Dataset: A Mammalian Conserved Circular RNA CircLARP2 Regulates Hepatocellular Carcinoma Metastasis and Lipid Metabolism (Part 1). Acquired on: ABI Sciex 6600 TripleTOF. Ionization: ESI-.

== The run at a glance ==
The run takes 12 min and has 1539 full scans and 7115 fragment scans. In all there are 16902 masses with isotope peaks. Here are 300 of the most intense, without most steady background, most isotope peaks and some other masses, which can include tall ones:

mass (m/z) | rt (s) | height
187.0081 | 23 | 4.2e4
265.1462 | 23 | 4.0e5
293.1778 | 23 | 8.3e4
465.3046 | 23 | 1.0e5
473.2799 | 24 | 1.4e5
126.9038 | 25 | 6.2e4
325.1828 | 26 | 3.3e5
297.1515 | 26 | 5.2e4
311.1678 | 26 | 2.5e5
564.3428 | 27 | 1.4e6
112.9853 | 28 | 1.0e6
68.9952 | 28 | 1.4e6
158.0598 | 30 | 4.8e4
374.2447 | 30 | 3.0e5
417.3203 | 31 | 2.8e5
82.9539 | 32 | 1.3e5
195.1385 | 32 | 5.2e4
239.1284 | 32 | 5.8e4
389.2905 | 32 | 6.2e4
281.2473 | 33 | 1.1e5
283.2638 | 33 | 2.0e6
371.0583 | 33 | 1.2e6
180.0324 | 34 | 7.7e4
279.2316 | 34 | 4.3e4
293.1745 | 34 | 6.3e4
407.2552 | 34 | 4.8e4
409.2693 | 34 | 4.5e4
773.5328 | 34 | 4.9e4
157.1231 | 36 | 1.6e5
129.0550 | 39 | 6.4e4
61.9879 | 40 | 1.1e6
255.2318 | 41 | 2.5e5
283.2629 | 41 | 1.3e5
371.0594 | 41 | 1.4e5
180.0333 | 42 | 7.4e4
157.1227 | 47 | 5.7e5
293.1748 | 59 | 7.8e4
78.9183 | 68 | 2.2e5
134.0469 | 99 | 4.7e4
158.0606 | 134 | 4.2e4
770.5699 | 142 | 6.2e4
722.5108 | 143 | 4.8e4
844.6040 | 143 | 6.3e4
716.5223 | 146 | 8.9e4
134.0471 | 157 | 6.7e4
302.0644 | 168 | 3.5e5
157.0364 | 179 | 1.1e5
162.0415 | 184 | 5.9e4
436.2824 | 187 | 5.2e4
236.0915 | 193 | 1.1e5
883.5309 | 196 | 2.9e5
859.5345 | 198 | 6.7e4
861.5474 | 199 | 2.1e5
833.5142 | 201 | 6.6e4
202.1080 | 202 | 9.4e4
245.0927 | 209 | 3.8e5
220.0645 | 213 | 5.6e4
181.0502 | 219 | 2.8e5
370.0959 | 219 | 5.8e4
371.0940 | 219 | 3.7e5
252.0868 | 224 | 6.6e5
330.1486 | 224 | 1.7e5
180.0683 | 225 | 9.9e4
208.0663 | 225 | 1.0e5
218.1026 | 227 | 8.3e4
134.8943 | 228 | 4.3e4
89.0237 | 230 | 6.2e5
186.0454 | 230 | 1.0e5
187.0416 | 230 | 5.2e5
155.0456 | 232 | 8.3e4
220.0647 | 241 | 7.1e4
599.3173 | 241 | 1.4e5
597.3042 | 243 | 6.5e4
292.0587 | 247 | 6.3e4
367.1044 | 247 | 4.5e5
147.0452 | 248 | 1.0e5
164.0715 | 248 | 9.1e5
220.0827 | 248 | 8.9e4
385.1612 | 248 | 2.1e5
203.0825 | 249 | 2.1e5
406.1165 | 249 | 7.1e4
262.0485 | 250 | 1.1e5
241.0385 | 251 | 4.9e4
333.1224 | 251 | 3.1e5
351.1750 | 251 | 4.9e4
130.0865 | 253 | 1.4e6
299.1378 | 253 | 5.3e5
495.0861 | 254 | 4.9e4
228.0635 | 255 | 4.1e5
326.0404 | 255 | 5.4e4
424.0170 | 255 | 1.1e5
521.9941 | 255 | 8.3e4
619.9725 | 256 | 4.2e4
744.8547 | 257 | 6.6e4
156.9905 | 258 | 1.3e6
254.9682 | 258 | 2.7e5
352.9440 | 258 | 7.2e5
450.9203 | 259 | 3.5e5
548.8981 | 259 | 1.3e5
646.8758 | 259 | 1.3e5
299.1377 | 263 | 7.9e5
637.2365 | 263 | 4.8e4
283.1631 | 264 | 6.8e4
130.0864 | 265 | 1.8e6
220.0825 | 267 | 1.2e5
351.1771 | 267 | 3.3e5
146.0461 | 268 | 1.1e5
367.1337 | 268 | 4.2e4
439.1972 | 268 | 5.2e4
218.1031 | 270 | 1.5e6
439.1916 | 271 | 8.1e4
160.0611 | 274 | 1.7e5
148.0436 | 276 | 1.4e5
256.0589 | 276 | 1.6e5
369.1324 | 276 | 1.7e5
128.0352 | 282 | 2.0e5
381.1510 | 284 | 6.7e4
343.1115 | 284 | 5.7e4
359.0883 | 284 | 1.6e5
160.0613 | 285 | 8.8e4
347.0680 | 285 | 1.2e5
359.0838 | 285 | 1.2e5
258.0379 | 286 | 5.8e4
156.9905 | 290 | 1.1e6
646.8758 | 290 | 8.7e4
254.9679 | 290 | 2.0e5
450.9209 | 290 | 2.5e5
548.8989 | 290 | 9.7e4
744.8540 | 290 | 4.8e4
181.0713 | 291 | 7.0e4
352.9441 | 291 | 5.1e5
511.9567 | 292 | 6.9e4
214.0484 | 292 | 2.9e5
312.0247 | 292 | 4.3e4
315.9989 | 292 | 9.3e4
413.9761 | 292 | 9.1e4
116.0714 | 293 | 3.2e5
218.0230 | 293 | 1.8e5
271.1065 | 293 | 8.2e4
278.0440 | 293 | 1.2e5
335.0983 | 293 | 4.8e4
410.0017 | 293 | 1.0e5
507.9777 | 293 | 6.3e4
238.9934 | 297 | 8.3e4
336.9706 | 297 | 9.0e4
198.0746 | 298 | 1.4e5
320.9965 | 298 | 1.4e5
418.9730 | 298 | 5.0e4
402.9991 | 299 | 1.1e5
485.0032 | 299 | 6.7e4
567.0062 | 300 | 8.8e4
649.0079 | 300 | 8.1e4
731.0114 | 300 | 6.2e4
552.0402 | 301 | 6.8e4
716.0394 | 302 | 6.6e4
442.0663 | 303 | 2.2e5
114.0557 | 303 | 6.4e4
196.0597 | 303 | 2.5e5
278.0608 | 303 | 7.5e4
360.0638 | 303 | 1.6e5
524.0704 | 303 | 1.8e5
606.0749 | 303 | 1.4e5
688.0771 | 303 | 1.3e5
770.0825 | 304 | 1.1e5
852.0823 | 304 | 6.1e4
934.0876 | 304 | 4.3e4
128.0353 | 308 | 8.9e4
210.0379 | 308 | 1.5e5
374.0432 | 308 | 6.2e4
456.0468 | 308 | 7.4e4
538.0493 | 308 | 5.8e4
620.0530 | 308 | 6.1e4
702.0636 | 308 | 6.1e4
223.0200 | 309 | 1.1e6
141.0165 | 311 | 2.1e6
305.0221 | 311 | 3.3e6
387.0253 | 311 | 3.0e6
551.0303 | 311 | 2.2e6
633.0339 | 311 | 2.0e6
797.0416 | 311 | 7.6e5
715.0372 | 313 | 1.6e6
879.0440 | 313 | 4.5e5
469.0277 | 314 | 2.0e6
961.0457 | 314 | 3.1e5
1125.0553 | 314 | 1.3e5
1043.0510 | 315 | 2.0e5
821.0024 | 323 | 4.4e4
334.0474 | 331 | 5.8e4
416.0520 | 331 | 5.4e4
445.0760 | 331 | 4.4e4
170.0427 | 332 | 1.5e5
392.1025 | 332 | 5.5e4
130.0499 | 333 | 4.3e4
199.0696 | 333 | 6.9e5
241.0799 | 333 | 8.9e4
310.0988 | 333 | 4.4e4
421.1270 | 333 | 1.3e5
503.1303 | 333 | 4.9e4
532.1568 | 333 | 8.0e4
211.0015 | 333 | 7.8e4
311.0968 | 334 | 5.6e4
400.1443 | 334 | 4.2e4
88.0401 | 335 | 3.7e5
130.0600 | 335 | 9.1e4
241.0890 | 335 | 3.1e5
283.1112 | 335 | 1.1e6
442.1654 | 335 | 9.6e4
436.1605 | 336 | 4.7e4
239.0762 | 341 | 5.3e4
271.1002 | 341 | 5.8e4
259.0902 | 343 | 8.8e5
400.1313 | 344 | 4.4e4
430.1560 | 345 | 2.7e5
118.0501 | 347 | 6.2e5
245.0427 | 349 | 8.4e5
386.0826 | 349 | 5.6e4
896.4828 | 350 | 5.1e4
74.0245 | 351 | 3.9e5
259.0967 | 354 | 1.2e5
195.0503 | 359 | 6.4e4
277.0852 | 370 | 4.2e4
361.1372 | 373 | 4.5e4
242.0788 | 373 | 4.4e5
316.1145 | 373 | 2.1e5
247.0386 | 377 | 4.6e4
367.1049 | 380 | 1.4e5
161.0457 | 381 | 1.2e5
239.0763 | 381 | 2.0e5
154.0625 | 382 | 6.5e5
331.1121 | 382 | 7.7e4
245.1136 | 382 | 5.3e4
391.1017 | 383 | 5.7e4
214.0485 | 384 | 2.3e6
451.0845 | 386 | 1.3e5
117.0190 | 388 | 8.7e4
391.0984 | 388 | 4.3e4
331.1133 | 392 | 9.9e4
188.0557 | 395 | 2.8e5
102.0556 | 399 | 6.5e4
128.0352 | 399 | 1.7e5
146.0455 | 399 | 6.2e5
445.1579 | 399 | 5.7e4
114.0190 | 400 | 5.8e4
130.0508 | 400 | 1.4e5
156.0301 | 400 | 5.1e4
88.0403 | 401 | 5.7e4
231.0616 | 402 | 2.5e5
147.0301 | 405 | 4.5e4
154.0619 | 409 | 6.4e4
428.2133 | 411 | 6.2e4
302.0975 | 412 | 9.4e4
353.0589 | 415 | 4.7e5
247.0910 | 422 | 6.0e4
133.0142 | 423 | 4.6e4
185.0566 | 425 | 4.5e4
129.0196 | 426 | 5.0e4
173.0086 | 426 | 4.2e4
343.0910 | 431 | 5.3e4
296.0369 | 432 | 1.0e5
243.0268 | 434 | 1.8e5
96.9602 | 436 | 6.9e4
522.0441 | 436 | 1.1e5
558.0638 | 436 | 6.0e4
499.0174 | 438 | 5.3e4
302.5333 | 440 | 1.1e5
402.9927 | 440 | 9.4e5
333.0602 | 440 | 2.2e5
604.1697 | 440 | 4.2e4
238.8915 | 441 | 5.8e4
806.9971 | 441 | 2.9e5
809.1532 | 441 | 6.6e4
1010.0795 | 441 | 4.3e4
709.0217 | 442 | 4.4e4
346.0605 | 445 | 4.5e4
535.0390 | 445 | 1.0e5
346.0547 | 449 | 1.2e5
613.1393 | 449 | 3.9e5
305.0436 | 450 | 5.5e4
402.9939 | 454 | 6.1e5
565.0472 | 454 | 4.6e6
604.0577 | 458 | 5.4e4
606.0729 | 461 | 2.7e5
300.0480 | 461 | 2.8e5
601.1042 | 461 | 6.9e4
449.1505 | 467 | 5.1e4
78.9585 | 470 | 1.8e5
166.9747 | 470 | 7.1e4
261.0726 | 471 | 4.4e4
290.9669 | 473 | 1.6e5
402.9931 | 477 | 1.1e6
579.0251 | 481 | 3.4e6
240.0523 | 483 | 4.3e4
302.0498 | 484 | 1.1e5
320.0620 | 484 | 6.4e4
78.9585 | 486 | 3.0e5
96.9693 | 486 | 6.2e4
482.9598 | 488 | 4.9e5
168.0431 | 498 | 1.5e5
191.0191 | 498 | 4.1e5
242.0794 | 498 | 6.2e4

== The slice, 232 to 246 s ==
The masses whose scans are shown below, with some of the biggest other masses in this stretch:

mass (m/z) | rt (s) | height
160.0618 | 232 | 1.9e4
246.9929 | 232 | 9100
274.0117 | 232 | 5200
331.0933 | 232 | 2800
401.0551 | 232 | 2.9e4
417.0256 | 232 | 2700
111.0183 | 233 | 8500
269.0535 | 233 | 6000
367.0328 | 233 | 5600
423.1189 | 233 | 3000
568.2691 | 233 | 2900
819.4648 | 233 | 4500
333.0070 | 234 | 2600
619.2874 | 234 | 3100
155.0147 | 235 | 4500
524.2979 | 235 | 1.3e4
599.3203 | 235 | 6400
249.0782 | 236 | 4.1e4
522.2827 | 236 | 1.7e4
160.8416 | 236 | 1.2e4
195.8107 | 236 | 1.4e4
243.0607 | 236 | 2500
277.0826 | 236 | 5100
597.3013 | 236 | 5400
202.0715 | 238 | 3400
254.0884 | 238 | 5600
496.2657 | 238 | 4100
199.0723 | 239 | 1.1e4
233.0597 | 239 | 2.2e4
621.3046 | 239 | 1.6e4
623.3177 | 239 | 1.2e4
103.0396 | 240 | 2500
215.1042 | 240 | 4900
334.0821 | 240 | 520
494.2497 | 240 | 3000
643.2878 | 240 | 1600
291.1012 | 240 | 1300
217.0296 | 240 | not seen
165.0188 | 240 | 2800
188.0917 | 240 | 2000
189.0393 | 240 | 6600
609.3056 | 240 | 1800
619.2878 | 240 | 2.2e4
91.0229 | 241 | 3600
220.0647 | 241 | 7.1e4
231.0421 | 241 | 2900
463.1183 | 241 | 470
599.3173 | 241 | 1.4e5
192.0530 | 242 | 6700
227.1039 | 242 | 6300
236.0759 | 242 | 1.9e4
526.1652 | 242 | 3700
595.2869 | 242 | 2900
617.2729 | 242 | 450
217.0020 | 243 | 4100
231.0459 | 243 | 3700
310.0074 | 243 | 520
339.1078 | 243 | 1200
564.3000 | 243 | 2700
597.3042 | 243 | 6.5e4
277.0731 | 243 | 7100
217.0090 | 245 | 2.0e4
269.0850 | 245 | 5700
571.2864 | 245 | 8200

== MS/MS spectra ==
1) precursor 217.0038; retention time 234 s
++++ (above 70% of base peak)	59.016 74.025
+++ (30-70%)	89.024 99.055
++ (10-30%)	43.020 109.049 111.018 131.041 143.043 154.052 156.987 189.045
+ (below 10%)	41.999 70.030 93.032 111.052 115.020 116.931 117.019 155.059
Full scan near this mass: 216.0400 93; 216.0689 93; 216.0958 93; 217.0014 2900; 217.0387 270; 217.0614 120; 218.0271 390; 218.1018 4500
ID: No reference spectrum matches. Formula: undetermined. Fragments with one fitting formula: 89.024 C3H5O3-, 74.025 C2H4NO2-, 70.030 C3H4NO-.

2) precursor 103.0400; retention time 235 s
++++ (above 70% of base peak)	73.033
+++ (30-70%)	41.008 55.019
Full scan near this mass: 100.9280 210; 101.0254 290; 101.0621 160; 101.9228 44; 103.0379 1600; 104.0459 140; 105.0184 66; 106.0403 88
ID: C4H7O3-; most likely C4H8O3 as [M-H]-. No structure assigned.

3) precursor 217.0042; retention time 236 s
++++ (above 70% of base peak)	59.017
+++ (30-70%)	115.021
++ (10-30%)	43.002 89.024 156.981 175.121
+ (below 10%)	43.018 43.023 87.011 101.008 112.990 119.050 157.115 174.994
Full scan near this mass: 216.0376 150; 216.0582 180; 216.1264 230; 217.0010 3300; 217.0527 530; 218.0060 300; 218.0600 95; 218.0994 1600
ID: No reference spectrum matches. Formula: undetermined.

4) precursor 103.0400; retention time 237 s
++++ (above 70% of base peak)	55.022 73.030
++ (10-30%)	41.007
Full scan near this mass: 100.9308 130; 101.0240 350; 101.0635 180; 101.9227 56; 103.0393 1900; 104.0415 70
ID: Composition C4H7O3-; not identified further. This scan alone may not settle the call. Much of the strong signal is not assigned to this ion.

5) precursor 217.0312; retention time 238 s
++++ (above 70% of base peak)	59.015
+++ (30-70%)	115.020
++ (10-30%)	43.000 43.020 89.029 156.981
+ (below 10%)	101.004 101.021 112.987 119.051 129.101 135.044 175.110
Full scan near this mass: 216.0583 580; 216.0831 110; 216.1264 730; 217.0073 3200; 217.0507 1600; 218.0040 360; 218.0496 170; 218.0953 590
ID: Ion formula probably C6H8F3O5-. This ion alone may not settle the call. Confidence 0.70.
Peak formulas, by exact mass:
  43.000 = C2F-
  59.015 = C2H3O2-
  101.004 = C4H2FO2-
  101.021 = C5H3F2-
  119.051 = C5H8FO2-

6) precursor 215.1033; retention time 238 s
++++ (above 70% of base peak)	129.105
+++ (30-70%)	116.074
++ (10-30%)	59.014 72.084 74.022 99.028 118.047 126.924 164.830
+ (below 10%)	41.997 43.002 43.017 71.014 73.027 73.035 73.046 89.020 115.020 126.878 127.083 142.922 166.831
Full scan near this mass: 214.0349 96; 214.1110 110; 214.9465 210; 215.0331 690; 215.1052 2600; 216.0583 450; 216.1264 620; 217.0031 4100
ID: Composition C9H15N2O4-; not identified further. This scan alone may not settle the call. Much of the strong signal is not assigned to this ion.

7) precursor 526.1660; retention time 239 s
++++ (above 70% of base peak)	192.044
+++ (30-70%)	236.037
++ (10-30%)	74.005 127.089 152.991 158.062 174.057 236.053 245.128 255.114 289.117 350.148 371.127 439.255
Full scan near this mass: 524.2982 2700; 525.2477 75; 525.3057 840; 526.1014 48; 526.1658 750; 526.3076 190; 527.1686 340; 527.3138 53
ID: C26H28N3O7S-; most likely C26H29N3O7S as [M-H]-. No structure assigned. Confidence 0.74.
Peak formulas, by exact mass:
  127.089 = C6H11N2O-
  158.062 = C10H8NO-
  174.057 = C10H8NO2-
  192.044 = C5H10N3O3S-
  236.037 = C11H10NO3S-
  255.114 = C15H15N2O2-
Possible structures for C26H29N3O7S [M-H]- (probability):
  CC1(C)SC(C(NC(=O)Cc2ccccc2)C(=O)O)N(C(=O)CNC(=O)Cc2ccccc2)C1C(=O)O 0.26
  not listed 0.74

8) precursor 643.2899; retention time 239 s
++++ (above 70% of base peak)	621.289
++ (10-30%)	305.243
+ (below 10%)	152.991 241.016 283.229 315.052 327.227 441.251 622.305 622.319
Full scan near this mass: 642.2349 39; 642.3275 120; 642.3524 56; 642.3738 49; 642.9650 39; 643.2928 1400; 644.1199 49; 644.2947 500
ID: Composition C31H48O12P-; not identified further. This scan alone may not settle the call.

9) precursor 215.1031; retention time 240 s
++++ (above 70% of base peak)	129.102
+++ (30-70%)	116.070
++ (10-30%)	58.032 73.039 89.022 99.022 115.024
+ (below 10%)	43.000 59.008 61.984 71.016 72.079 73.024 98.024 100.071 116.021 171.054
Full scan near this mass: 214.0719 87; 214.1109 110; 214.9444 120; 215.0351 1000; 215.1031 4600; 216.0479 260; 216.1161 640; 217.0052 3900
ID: C9H15N2O4-; most likely C9H16N2O4 as [M-H]-. No structure assigned. Much of the strong signal is not assigned to this ion.

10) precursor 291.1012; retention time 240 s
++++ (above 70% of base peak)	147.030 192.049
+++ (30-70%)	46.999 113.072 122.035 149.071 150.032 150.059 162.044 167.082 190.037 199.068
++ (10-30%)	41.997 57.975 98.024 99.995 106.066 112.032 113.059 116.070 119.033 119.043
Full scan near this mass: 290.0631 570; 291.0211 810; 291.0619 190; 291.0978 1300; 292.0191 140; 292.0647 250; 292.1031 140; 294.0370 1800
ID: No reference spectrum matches. Formula: undetermined. Fragments with one fitting formula: 113.072 C5H9N2O-, 106.066 C7H8N-.

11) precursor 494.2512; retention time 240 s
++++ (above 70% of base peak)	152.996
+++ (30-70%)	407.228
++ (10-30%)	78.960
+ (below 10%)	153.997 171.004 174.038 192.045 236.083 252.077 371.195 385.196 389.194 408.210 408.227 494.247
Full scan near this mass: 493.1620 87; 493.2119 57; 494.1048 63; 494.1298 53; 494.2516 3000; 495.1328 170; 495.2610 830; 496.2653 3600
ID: Likely the lipid LPS 16:1 (C22H42NO9P, [M-H]-). Confidence 0.89.
Peak formulas, by exact mass:
  152.996 = C3H6O5P-
  494.247 = C22H41NO9P- precursor

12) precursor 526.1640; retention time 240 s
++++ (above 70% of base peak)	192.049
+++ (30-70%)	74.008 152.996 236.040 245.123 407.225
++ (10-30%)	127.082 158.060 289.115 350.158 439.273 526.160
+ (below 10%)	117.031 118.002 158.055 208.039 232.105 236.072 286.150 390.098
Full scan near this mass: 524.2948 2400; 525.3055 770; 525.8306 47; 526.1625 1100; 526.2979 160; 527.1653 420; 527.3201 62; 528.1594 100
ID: Ion formula probably C26H28N3O7S-. This scan alone may not settle the call. Confidence 0.77.
Peak formulas, by exact mass:
  74.008 = C2H4NS-
  117.031 = C3H5N2O3-
  158.060 = C10H8NO-
  192.049 = C10H10NOS-
  208.039 = C5H10N3O4S-
  236.040 = C11H10NO3S-
  245.123 = C12H21O3S-
  390.098 = C22H16NO6-
  526.160 = C26H28N3O7S- precursor

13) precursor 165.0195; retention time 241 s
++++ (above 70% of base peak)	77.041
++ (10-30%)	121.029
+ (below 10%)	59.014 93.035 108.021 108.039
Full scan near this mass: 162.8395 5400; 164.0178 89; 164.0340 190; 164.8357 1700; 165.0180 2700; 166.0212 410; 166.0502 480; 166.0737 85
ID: C8H5O4-; most likely C8H6O4 as [M-H]-. No structure assigned. Confidence 0.97.
Peak formulas, by exact mass:
  77.041 = C6H5-
  93.035 = C6H5O-
  121.029 = C7H5O2-
Possible structures for C8H6O4 [M-H]- (probability):
  Terephthalic acid, O=C(O)c1ccc(C(=O)O)cc1 0.33
  O=C(O)C=C1C=CC(C(=O)O)=C1 0.05
  not listed 0.62

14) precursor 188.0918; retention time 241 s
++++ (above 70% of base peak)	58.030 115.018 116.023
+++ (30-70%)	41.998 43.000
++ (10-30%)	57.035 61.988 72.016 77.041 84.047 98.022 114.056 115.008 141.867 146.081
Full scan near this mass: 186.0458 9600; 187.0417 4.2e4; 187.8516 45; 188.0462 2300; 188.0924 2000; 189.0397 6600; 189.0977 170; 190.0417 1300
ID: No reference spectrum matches. Formula: undetermined. Fragments with one fitting formula: 114.056 C5H8NO2-, 58.030 C2H4NO-, 57.035 C3H5O-. The spectrum may be mixed.

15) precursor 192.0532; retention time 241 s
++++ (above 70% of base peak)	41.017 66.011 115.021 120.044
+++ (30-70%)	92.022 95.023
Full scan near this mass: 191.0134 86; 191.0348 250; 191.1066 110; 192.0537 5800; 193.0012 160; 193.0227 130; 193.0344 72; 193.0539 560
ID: Ion formula probably C7H6N5O2-. Confidence 0.69.
Possible structures for C7H7N5O2 [M-H]- (probability):
  6-(hydroxymethyl)-2-imino-1H-pteridin-4-ol, N=c1nc(O)c2nc(CO)cnc2[nH]1 0.49
  not listed 0.51

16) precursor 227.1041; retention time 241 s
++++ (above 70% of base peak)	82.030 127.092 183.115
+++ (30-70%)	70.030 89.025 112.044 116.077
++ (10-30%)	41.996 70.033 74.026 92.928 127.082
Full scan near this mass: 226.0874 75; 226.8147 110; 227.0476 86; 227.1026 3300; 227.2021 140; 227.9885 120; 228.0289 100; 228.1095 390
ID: C10H15N2O4-; most likely C10H16N2O4 as [M-H]-. No structure assigned. Confidence 0.79.
Peak formulas, by exact mass:
  70.030 = C3H4NO-
  74.026 = C2H4NO2-
  82.030 = C4H4NO-
  89.025 = C3H5O3-
  183.115 = C9H15N2O2-
Possible structures for C10H16N2O4 [M-H]- (probability):
  Pyroglutamylvaline, CC(C)C(NC(=O)C1CCC(=O)N1)C(=O)O 0.20
  1-[2-(propanoylamino)acetyl]pyrrolidine-2-carboxylic acid, CCC(=O)NCC(=O)N1CCCC1C(=O)O (in silico) 0.09
  not listed 0.71

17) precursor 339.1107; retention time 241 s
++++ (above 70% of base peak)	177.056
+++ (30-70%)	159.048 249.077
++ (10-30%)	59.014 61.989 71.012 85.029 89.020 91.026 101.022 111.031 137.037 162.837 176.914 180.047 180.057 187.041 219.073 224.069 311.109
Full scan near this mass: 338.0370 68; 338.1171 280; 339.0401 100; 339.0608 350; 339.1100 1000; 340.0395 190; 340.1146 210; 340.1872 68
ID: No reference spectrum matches. Formula: undetermined. Neutral losses: C6H10O5 to 177.056, C6H12O6 to 159.048. Fragments with one fitting formula: 59.014 C2H3O2-.

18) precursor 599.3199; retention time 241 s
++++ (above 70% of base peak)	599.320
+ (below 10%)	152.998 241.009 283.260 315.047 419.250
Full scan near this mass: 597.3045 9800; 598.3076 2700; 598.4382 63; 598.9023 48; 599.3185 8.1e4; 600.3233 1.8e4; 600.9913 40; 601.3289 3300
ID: Composition C27H52O12P-; not identified further. This scan alone may not settle the call.

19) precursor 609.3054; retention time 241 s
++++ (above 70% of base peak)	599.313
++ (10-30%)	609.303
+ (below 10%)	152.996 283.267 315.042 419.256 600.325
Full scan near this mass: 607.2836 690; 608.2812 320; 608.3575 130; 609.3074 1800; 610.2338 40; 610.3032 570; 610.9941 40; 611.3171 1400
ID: Ion formula probably C28H50O12P-. This scan alone may not settle the call. Much of the strong signal is not assigned to this ion.

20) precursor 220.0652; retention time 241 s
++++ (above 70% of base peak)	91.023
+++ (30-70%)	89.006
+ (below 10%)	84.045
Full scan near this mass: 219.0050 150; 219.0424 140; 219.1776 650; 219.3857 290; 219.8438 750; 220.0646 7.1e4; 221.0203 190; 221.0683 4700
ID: C8H14NO4S-; most likely C8H15NO4S as [M-H]-. No structure assigned. Confidence 1.00.
Peak formulas, by exact mass:
  84.045 = C4H6NO-
  89.006 = C3H5OS-
  91.023 = C3H7OS-
Possible structures for C8H15NO4S [M-H]- (probability):
  N-Acetyl-S- (3-hydroxypropyl)-cysteine, CC(=O)NC(CSCCCO)C(=O)O 0.45
  N-Acetyl-S-(2-hydroxypropyl)-cysteine, CC(=O)NC(CSCC(C)O)C(=O)O 0.19
  not listed 0.36

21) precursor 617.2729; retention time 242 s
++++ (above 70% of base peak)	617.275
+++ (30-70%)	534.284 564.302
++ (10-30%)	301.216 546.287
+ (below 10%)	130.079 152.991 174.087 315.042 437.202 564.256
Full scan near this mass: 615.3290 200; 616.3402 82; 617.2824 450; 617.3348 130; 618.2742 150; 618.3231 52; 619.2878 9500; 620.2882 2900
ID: Ion formula probably C27H47NaO12P-. This ion alone may not settle the call.

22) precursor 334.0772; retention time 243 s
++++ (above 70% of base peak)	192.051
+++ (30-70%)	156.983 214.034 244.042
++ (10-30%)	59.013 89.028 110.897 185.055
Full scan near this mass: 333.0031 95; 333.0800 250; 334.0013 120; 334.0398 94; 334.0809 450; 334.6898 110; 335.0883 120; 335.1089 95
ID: Ion formula probably C10H15F3NO8-. This ion alone may not settle the call. Confidence 0.54.
Peak formulas, by exact mass:
  59.013 = C2H3O2-
  192.051 = C6H10NO6-

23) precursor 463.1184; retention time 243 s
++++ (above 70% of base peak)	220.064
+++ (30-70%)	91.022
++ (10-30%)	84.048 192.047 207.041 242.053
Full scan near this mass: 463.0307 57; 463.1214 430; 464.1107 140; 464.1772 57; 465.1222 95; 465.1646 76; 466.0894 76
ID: Elutes with scan 20, and the two masses fit one molecule, C8H15NO4S, as [M-H]- there and [2M+Na-2H]- here. From this scan alone: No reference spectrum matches. Tentative formulas, best first: C21H23N2O8S-, score 0.18.

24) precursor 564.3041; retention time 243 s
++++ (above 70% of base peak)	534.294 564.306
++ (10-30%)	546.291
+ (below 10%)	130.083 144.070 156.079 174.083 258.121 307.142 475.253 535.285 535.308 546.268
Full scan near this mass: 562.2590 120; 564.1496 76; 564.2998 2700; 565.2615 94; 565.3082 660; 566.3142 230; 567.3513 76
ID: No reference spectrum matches. Formula: undetermined. Neutral losses: H2O to 546.291, CH2O to 534.294.

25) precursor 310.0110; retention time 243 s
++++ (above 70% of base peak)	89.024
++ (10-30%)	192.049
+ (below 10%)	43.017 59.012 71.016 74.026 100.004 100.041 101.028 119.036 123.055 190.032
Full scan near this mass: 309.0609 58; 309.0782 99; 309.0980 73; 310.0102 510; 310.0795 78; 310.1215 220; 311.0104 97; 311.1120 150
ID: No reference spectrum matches. Formula: undetermined. Fragments with one fitting formula: 100.041 C4H6NO2-, 100.004 C3H2NO3-, 89.024 C3H5O3-.

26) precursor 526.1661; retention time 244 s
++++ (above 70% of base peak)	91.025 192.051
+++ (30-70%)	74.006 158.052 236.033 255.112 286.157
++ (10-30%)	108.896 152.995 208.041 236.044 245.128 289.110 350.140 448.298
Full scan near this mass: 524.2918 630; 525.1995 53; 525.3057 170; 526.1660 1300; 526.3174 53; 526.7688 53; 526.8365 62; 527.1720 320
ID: C26H28N3O7S-; most likely C26H29N3O7S as [M-H]-. No structure assigned. This scan alone may not settle the call. Confidence 0.74.
Peak formulas, by exact mass:
  74.006 = C2H4NS-
  192.051 = C6H10NO6-
Possible structures for C26H29N3O7S [M-H]- (probability):
  CC1(C)SC(C(NC(=O)Cc2ccccc2)C(=O)O)N(C(=O)CNC(=O)Cc2ccccc2)C1C(=O)O 0.19
  not listed 0.81

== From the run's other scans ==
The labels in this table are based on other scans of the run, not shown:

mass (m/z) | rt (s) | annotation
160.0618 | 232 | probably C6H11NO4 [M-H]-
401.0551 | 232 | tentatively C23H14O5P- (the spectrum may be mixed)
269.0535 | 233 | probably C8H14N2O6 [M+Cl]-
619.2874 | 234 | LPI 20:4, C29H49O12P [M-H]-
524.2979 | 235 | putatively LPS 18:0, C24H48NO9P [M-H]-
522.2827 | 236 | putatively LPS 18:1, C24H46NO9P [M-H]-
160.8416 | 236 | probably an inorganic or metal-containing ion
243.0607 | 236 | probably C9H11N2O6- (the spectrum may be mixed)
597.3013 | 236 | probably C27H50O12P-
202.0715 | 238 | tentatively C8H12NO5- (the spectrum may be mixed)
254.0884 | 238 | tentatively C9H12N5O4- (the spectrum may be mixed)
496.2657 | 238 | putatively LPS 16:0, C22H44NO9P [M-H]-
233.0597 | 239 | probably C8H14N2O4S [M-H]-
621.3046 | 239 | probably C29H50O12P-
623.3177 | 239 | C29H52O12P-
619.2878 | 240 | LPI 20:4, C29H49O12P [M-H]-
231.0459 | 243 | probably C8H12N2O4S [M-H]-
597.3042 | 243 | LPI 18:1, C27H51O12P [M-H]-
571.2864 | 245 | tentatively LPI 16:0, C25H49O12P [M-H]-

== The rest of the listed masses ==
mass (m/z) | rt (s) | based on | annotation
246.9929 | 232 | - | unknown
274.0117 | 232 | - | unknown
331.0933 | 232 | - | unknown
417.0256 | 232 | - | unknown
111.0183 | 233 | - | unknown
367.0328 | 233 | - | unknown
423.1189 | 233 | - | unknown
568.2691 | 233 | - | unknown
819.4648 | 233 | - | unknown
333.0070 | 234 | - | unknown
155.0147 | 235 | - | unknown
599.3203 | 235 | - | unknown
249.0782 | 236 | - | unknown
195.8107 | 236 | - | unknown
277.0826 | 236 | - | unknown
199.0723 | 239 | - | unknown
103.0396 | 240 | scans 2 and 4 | probably C4H8O3 [M-H]-
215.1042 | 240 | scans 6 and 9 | probably C9H16N2O4 [M-H]- (the spectrum may be mixed)
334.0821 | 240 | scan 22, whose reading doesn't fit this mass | unknown
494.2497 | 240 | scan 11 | likely LPS 16:1, C22H42NO9P [M-H]-
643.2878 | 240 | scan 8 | probably C31H48O12P-
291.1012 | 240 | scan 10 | unknown
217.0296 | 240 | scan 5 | tentatively C6H8F3O5- (not in the survey scan, so doubtful)
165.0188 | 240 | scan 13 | probably C8H6O4 [M-H]-
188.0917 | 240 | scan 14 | unknown
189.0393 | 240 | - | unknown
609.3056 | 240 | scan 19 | tentatively C28H50O12P- (the spectrum may be mixed)
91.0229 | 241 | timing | probably an in-source fragment of the molecule that gives 220.0647 (C8H15NO4S)
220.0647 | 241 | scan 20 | probably C8H15NO4S [M-H]-
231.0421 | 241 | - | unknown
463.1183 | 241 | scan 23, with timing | probably [2M+Na-2H]- of the molecule that gives 220.0647 (C8H15NO4S)
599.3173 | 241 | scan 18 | probably C27H52O12P-
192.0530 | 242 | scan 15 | tentatively C7H6N5O2-
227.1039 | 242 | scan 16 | probably C10H16N2O4 [M-H]-
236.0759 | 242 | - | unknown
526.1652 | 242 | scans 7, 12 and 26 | probably C26H29N3O7S [M-H]-
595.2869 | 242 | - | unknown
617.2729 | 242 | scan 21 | tentatively C27H47NaO12P-
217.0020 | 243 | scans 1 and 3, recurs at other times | unknown (perhaps background, or a peak's tail)
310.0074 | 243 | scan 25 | unknown
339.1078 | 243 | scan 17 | unknown
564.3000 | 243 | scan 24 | unknown
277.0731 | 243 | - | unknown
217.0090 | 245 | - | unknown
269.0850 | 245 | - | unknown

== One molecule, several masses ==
- At 241 s, 3 masses probably come from one molecule, C8H15NO4S: 220.0647 [M-H]-, 463.1183 [2M+Na-2H]- and 91.0229 fragment.